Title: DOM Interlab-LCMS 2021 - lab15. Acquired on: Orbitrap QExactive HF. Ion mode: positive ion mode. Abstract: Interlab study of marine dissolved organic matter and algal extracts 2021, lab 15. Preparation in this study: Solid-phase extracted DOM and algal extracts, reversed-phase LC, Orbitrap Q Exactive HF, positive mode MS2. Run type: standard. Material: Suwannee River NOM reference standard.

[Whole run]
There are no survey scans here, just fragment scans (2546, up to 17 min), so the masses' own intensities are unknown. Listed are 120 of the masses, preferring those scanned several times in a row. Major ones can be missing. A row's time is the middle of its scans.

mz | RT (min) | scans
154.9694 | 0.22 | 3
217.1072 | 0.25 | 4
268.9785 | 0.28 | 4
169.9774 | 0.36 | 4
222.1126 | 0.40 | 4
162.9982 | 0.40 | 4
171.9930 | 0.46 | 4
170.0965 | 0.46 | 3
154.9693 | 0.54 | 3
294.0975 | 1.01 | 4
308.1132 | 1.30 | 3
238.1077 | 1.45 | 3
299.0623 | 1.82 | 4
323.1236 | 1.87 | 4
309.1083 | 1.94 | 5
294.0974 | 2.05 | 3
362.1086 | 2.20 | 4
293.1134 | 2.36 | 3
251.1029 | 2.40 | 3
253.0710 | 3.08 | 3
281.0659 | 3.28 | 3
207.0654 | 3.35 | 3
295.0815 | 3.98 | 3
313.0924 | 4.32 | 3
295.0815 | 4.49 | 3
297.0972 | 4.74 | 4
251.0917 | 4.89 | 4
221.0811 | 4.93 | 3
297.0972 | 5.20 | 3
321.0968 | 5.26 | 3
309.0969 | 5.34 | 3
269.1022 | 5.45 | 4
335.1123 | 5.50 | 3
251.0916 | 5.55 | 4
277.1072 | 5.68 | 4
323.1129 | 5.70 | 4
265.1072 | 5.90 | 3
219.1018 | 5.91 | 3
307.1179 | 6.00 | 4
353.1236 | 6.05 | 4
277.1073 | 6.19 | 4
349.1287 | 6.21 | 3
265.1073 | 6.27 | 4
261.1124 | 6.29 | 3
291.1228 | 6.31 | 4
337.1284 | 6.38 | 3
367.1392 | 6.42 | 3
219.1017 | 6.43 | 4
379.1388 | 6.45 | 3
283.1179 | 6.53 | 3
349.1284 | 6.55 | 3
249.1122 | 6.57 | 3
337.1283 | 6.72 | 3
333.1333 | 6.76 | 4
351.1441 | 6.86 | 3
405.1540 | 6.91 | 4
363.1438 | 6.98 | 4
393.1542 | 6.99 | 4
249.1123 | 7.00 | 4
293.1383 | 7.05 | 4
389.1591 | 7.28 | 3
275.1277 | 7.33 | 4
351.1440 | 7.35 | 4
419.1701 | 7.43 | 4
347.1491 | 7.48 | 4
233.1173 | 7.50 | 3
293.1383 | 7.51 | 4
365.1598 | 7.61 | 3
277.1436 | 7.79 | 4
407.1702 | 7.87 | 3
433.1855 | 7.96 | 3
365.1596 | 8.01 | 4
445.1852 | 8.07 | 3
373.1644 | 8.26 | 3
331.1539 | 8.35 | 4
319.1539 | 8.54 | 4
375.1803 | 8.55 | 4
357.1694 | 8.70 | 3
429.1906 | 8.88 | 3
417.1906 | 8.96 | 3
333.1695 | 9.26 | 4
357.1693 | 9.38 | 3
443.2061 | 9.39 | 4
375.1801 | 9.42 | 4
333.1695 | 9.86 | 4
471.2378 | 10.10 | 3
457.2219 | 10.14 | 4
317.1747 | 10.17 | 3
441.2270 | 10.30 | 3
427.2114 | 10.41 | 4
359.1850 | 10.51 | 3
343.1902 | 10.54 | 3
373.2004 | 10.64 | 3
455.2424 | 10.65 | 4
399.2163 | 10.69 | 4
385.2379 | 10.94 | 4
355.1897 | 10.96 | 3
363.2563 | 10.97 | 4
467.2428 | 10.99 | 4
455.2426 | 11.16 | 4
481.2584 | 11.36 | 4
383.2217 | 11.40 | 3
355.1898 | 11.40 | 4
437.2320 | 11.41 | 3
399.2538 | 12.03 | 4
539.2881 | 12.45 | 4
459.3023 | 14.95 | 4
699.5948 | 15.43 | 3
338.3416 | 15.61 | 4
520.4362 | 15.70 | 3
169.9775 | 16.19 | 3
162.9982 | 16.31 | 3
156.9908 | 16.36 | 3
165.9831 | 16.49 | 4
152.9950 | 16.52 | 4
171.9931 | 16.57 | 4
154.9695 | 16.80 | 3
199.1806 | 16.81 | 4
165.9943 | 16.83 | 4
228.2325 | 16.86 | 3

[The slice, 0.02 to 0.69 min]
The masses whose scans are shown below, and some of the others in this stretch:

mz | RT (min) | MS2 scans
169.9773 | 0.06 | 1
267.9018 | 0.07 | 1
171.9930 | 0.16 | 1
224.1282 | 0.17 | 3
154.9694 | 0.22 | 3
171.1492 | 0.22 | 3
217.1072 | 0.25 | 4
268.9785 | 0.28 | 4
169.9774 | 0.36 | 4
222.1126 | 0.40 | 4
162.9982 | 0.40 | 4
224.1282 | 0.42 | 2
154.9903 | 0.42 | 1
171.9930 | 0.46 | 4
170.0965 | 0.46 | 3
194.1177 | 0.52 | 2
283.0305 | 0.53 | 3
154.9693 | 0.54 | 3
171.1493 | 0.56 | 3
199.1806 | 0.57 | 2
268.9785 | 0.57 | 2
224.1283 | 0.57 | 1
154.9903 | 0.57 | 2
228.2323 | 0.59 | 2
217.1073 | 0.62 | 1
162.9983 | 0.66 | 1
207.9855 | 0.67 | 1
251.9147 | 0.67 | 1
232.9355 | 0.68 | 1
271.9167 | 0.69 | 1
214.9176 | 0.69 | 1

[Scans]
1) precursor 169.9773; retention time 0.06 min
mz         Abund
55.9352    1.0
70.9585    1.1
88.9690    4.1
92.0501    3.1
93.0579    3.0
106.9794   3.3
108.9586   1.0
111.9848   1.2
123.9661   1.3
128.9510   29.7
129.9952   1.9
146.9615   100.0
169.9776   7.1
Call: Reads as inorganic or metal-containing ion. Estimated probability 0.80.

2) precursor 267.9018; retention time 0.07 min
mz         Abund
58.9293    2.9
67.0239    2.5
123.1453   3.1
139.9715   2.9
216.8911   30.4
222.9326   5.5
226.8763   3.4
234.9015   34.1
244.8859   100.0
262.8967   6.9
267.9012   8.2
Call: Reads as inorganic or metal-containing ion. Estimated probability 0.80.

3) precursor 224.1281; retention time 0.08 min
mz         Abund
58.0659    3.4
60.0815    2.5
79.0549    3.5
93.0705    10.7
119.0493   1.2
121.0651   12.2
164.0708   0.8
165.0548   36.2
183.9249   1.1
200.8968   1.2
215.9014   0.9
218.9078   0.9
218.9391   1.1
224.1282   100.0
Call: Composition C12H18NO3+; not identified further. Estimated probability 1.00.
Peak assignments:
- 58.0659 = C3H8N+
- 60.0815 = C3H10N+
- 79.0549 = C6H7+
- 93.0705 = C7H9+
- 121.0651 = C8H9O+
- 165.0548 = C9H9O3+ (loss of C3H9N)
- 224.1282 = precursor

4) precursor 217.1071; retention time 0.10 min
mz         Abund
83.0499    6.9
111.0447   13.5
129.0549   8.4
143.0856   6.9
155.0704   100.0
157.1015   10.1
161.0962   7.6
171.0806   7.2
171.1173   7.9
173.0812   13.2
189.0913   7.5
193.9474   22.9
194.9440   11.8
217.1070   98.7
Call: [M+H]+ of C10H16O5; best candidate, uncertain: Lactone G (AA-DEG), O=C1CCCCC(=O)OCCOCCO1. A better scan would help confirm this. Estimated probability 0.58.
Structure candidates for C10H16O5 [M+H]+, most likely first:
- Lactone G (AA-DEG), O=C1CCCCC(=O)OCCOCCO1 (0.58)
- none of these (0.42)
Peak assignments:
- 83.0499 = C5H7O+
- 111.0447 = C6H7O2+
- 129.0549 = C6H9O3+ (loss of C4H8O2)
- 155.0704 = C8H11O3+ (loss of C2H6O2)
- 173.0812 = C8H13O4+ (loss of C2H4O)
- 217.1070 = precursor

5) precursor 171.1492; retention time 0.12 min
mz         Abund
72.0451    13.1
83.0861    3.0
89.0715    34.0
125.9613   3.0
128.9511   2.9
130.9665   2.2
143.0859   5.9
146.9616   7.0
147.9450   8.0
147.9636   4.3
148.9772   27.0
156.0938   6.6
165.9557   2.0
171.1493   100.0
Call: [M+H]+ of C9H18N2O; best candidate, uncertain: 3-Cyclohexyl-1,1-dimethylurea, CN(C)C(=O)NC1CCCCC1.

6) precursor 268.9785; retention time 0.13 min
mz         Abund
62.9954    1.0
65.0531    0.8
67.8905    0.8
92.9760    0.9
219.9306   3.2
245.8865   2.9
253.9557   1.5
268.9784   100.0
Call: Reads as inorganic or metal-containing ion. Estimated probability 0.65.

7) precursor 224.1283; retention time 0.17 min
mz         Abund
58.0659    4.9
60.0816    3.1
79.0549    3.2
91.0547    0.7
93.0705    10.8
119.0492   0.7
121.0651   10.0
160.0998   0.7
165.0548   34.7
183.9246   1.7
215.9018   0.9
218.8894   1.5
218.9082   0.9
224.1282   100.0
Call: Composition C12H18NO3+; not identified further. Estimated probability 1.00.
Structure candidates for C12H18NO3 [M]+, most likely first:
- tyrosine betaine, C[N+](C)(C)C(Cc1ccc(O)cc1)C(=O)O (0.10)
- C[N+](C)(C)CC(OC(=O)O)c1ccccc1 (in silico) (0.05)
- none of these (0.85)
Peak assignments:
- 58.0659 = C3H8N+
- 60.0816 = C3H10N+
- 79.0549 = C6H7+
- 93.0705 = C7H9+
- 121.0651 = C8H9O+
- 165.0548 = C9H9O3+ (loss of C3H9N)
- 224.1282 = precursor

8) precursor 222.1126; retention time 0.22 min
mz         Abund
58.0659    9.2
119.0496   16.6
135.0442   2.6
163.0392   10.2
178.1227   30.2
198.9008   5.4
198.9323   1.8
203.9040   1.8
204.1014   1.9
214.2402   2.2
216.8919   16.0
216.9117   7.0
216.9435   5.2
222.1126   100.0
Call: Composition C12H16NO3+; not identified further. Estimated probability 1.00.
Peak assignments:
- 58.0659 = C3H8N+
- 119.0496 = C8H7O+
- 135.0442 = C8H7O2+ (loss of C4H9NO)
- 163.0392 = C9H7O3+ (loss of C3H9N)
- 178.1227 = C11H16NO+ (loss of CO2)
- 222.1126 = precursor

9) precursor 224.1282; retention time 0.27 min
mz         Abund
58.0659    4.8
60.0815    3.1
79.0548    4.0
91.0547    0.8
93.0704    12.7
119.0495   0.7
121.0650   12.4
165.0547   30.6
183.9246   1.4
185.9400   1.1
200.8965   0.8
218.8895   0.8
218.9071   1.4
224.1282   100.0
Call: Composition C12H18NO3+; not identified further. Estimated probability 1.00.
Structure candidates for C12H18NO3 [M]+, most likely first:
- tyrosine betaine, C[N+](C)(C)C(Cc1ccc(O)cc1)C(=O)O (0.10)
- C[N+](C)(C)CC(OC(=O)O)c1ccccc1 (in silico) (0.05)
- none of these (0.85)
Peak assignments:
- 58.0659 = C3H8N+
- 60.0815 = C3H10N+
- 79.0548 = C6H7+
- 93.0704 = C7H9+
- 121.0650 = C8H9O+
- 165.0547 = C9H9O3+ (loss of C3H9N)
- 224.1282 = precursor

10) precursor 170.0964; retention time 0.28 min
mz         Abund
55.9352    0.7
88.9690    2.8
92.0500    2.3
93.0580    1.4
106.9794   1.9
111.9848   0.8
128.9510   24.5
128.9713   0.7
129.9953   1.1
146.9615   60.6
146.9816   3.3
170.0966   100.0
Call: Best ion formula, uncertain: C12H12N+.

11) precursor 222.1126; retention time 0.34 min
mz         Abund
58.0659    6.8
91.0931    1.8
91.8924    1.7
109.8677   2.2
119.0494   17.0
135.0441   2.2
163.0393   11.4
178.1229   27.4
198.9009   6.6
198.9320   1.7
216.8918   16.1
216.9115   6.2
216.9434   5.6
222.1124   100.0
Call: Composition C12H16NO3+; not identified further. Estimated probability 1.00.
Peak assignments:
- 58.0659 = C3H8N+
- 119.0494 = C8H7O+
- 135.0441 = C8H7O2+ (loss of C4H9NO)
- 163.0393 = C9H7O3+ (loss of C3H9N)
- 178.1229 = C11H16NO+ (loss of CO2)
- 222.1124 = precursor

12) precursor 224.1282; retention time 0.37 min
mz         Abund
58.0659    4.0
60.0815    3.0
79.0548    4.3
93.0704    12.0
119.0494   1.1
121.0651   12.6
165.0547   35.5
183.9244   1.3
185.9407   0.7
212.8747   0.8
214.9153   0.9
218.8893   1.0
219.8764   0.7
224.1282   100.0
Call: Composition C12H18NO3+; not identified further. Estimated probability 1.00.
Peak assignments:
- 58.0659 = C3H8N+
- 60.0815 = C3H10N+
- 79.0548 = C6H7+
- 93.0704 = C7H9+
- 121.0651 = C8H9O+
- 165.0547 = C9H9O3+ (loss of C3H9N)
- 224.1282 = precursor

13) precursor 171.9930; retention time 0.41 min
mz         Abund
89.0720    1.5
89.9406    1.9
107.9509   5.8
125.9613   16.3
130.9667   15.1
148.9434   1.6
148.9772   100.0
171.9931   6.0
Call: Reads as inorganic or metal-containing ion. Estimated probability 0.80.

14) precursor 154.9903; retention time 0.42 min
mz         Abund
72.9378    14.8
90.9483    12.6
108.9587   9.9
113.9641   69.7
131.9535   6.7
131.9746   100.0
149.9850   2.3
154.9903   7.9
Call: Reads as inorganic or metal-containing ion. Estimated probability 0.80.

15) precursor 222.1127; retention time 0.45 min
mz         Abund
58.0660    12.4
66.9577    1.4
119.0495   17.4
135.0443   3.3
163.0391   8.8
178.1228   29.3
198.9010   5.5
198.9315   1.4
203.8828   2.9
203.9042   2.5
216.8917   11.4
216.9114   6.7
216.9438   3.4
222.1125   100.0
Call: Composition C12H16NO3+; not identified further. Estimated probability 1.00.
Peak assignments:
- 58.0660 = C3H8N+
- 119.0495 = C8H7O+
- 135.0443 = C8H7O2+ (loss of C4H9NO)
- 163.0391 = C9H7O3+ (loss of C3H9N)
- 178.1228 = C11H16NO+ (loss of CO2)
- 222.1125 = precursor

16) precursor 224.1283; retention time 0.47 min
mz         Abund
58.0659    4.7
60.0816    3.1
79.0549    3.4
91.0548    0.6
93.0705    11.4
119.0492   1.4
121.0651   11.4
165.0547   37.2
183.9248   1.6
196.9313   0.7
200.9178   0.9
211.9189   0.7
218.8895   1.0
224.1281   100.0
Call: Composition C12H18NO3+; not identified further. Estimated probability 1.00.
Structure candidates for C12H18NO3 [M]+, most likely first:
- tyrosine betaine, C[N+](C)(C)C(Cc1ccc(O)cc1)C(=O)O (0.10)
- C[N+](C)(C)CC(OC(=O)O)c1ccccc1 (in silico) (0.05)
- none of these (0.85)
Peak assignments:
- 58.0659 = C3H8N+
- 60.0816 = C3H10N+
- 79.0549 = C6H7+
- 93.0705 = C7H9+
- 121.0651 = C8H9O+
- 165.0547 = C9H9O3+ (loss of C3H9N)
- 224.1281 = precursor

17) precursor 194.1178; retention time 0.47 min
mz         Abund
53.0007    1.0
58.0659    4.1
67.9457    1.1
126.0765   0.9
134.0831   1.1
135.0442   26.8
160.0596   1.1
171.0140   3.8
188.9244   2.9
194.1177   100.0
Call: [M]+ of C11H16NO2; best candidate, uncertain: (4-carboxyphenyl)methyl-trimethylazanium, C[N+](C)(C)Cc1ccc(C(=O)O)cc1. Estimated probability 0.63.
Structure candidates for C11H16NO2 [M]+, most likely first:
- (4-carboxyphenyl)methyl-trimethylazanium, C[N+](C)(C)Cc1ccc(C(=O)O)cc1 (0.63)
- (3-carboxyphenyl)methyl-trimethylazanium, C[N+](C)(C)Cc1cccc(C(=O)O)c1 (0.03)
- none of these (0.34)
Peak assignments:
- 58.0659 = C3H8N+
- 135.0442 = C8H7O2+ (loss of C3H9N)
- 194.1177 = precursor

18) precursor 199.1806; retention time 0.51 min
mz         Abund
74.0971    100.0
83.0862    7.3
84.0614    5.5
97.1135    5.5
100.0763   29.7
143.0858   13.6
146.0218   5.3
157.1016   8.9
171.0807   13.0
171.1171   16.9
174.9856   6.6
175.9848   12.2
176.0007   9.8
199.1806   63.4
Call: Likely formula C11H22N2O ([M+H]+, ion C11H23N2O+). Estimated probability 0.83. Likely class: Organic carbonic acids and derivatives.
Structure candidates for C11H22N2O [M+H]+, most likely first:
- 3-cyclohexyl-1,1-diethylurea, CCN(CC)C(=O)NC1CCCCC1 (0.10)
- none of these (0.90)
Peak assignments:
- 74.0971 = C4H12N+
- 83.0862 = C6H11+
- 100.0763 = C5H10NO+ (loss of C6H13N)
- 199.1806 = precursor

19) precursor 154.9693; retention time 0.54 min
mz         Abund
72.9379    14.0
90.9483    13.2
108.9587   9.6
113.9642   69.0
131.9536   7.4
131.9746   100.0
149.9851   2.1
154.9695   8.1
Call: Reads as inorganic or metal-containing ion. Estimated probability 0.80.

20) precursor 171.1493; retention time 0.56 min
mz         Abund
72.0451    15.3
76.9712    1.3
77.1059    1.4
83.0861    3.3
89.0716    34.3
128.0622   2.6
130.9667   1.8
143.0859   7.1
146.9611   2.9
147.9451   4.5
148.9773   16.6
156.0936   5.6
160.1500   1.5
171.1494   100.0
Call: [M+H]+ of C9H18N2O; best candidate, uncertain: 3-Cyclohexyl-1,1-dimethylurea, CN(C)C(=O)NC1CCCCC1. Estimated probability 0.56.
Structure candidates for C9H18N2O [M+H]+, most likely first:
- 3-Cyclohexyl-1,1-dimethylurea, CN(C)C(=O)NC1CCCCC1 (0.56)
- none of these (0.44)
Peak assignments:
- 72.0451 = C3H6NO+ (loss of C6H13N)
- 83.0861 = C6H11+ (loss of C3H8N2O)
- 89.0716 = C3H9N2O+ (loss of C6H10)
- 171.1494 = precursor

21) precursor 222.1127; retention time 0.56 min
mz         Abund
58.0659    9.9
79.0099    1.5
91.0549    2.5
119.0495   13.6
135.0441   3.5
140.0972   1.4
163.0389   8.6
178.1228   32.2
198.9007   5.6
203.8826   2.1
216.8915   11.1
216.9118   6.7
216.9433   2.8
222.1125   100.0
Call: Composition C12H16NO3+; not identified further. Estimated probability 1.00.
Peak assignments:
- 58.0659 = C3H8N+
- 91.0549 = C7H7+
- 119.0495 = C8H7O+
- 135.0441 = C8H7O2+ (loss of C4H9NO)
- 163.0389 = C9H7O3+ (loss of C3H9N)
- 178.1228 = C11H16NO+ (loss of CO2)
- 222.1125 = precursor

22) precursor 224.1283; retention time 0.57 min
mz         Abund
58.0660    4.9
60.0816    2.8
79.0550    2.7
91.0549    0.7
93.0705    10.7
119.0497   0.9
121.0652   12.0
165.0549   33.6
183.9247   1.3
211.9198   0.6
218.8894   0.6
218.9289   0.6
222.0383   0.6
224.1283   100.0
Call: Composition C12H18NO3+; not identified further. Estimated probability 1.00.
Structure candidates for C12H18NO3 [M]+, most likely first:
- tyrosine betaine, C[N+](C)(C)C(Cc1ccc(O)cc1)C(=O)O (0.10)
- C[N+](C)(C)CC(OC(=O)O)c1ccccc1 (in silico) (0.05)
- none of these (0.85)
Peak assignments:
- 58.0660 = C3H8N+
- 60.0816 = C3H10N+
- 79.0550 = C6H7+
- 93.0705 = C7H9+
- 121.0652 = C8H9O+
- 165.0549 = C9H9O3+ (loss of C3H9N)
- 224.1283 = precursor

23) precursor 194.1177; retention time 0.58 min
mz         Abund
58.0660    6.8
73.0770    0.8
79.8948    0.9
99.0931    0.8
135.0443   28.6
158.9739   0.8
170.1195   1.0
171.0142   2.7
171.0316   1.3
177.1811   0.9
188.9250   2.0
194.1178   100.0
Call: Likely formula C11H15NO2 ([M+H]+, ion C11H16NO2+). A better scan would help confirm this. Estimated probability 0.85.
Structure candidates for C11H15NO2 [M+H]+, most likely first:
- 1,3-Benzodioxolylbutanamine, CCC(N)Cc1ccc2c(c1)OCO2 (0.16)
- CNC(C)Cc1cccc(C(=O)O)c1 (in silico) (0.03)
- 3-[[ethyl(methyl)amino]methyl]benzoic acid, CCN(C)Cc1cccc(C(=O)O)c1 (0.03)
- none of these (0.78)
Peak assignments:
- 58.0660 = C3H8N+
- 135.0443 = C8H7O2+ (loss of C3H9N)
- 194.1178 = precursor

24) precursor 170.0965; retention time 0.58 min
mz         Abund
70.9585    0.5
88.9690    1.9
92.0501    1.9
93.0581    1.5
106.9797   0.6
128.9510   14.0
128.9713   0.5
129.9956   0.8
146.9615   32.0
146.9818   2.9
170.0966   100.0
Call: Best ion formula, uncertain: C12H12N+.

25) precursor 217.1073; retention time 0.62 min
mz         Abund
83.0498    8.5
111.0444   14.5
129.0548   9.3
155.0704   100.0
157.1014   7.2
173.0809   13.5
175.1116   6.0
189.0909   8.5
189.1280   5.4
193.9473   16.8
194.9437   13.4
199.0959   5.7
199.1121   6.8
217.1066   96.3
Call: Best ion formula, uncertain: C10H17O5+. The call may need more than this one scan. Estimated probability 0.72.
Structure candidates, most likely first:
- Lactone G (AA-DEG), O=C1CCCCC(=O)OCCOCCO1 as [M+H]+ (0.21)
- bis(2-hydroxyethyl) hexanedioate, O=C(CCCCC(=O)OCCO)OCCO as [M+H-H2O]+ (0.13)
- none of these (0.66)
Peak assignments:
- 83.0498 = C5H7O+
- 111.0444 = C6H7O2+
- 129.0548 = C6H9O3+ (loss of C4H8O2)
- 155.0704 = C8H11O3+ (loss of C2H6O2)
- 173.0809 = C8H13O4+ (loss of C2H4O)
- 217.1066 = precursor

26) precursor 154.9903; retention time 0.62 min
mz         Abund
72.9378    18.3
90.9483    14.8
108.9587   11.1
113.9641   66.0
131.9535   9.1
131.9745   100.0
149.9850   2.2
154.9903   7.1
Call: Reads as inorganic or metal-containing ion. Estimated probability 0.80.

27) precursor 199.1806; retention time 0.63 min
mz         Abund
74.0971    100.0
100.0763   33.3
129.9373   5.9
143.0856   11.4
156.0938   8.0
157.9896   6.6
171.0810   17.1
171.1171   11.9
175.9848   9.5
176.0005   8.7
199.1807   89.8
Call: Likely formula C11H22N2O ([M+H]+, ion C11H23N2O+). Estimated probability 0.84. Likely class: Organic carbonic acids and derivatives.
Structure candidates for C11H22N2O [M+H]+, most likely first:
- 3-cyclohexyl-1,1-diethylurea, CCN(CC)C(=O)NC1CCCCC1 (0.10)
- none of these (0.90)
Peak assignments:
- 74.0971 = C4H12N+
- 100.0763 = C5H10NO+ (loss of C6H13N)
- 199.1807 = precursor

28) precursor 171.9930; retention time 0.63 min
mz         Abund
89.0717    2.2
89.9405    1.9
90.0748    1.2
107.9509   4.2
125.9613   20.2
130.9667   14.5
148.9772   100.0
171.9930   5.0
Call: Reads as inorganic or metal-containing ion. Estimated probability 0.80.

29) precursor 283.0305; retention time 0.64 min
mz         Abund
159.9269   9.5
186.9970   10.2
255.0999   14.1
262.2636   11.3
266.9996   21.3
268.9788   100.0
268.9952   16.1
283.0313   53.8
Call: Reads as inorganic or metal-containing ion. A better scan would help confirm this. Estimated probability 0.78.

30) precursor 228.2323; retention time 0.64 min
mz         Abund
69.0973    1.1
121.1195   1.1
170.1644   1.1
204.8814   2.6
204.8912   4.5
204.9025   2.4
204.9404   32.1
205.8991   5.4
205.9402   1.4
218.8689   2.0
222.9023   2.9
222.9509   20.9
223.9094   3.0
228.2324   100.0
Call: Reads as inorganic or metal-containing ion. Estimated probability 0.80.

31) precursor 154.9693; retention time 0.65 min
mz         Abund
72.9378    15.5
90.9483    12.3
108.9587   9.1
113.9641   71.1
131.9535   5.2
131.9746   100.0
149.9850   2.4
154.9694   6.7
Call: Reads as inorganic or metal-containing ion. Estimated probability 0.80.

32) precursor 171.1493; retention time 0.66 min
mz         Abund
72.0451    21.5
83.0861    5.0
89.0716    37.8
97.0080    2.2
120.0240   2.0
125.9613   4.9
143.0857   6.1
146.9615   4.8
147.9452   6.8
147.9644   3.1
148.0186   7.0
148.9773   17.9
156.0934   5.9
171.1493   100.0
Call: [M+H]+ of C9H18N2O; best candidate, uncertain: 3-Cyclohexyl-1,1-dimethylurea, CN(C)C(=O)NC1CCCCC1. Estimated probability 0.56.
Structure candidates for C9H18N2O [M+H]+, most likely first:
- 3-Cyclohexyl-1,1-dimethylurea, CN(C)C(=O)NC1CCCCC1 (0.56)
- none of these (0.44)
Peak assignments:
- 72.0451 = C3H6NO+ (loss of C6H13N)
- 83.0861 = C6H11+ (loss of C3H8N2O)
- 89.0716 = C3H9N2O+ (loss of C6H10)
- 171.1493 = precursor

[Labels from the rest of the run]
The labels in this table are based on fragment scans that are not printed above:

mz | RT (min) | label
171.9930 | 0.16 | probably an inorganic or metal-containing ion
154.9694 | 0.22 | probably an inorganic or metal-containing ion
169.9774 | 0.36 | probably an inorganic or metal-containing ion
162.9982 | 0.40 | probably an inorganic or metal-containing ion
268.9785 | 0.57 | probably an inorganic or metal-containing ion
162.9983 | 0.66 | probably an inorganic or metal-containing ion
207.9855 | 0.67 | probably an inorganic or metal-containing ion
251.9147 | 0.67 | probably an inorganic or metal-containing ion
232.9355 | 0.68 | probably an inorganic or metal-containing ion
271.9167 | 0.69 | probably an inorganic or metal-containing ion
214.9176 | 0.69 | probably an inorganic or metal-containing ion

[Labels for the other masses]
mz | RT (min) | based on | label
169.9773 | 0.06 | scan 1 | probably an inorganic or metal-containing ion
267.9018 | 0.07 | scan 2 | probably an inorganic or metal-containing ion
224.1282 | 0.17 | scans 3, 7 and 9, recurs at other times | C12H18NO3+ (perhaps background, or a peak's tail)
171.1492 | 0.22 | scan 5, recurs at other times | tentatively 3-Cyclohexyl-1,1-dimethylurea, C9H18N2O [M+H]+ (perhaps background, or a peak's tail)
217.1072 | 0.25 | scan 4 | tentatively Lactone G (AA-DEG), C10H16O5 [M+H]+, usually a lab contaminant
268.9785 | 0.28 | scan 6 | probably an inorganic or metal-containing ion
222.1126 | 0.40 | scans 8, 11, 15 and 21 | C12H16NO3+
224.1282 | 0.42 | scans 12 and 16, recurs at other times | C12H18NO3+ (perhaps background, or a peak's tail)
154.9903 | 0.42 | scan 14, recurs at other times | probably an inorganic or metal-containing ion (perhaps background, or a peak's tail)
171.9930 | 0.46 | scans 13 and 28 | probably an inorganic or metal-containing ion
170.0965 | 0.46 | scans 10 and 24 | tentatively C12H12N+
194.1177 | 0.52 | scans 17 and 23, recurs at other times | tentatively (4-carboxyphenyl)methyl-trimethylazanium, C11H16NO2 [M]+, usually a lab contaminant (perhaps background, or a peak's tail)
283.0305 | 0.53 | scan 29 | probably an inorganic or metal-containing ion
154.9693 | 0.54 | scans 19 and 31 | probably an inorganic or metal-containing ion
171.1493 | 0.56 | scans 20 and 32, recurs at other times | tentatively 3-Cyclohexyl-1,1-dimethylurea, C9H18N2O [M+H]+ (perhaps background, or a peak's tail)
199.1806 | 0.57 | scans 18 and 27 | probably C11H22N2O [M+H]+
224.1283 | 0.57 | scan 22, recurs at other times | C12H18NO3+ (perhaps background, or a peak's tail)
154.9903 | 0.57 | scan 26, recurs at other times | probably an inorganic or metal-containing ion (perhaps background, or a peak's tail)
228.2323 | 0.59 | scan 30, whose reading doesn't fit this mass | unknown
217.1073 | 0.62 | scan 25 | tentatively C10H17O5+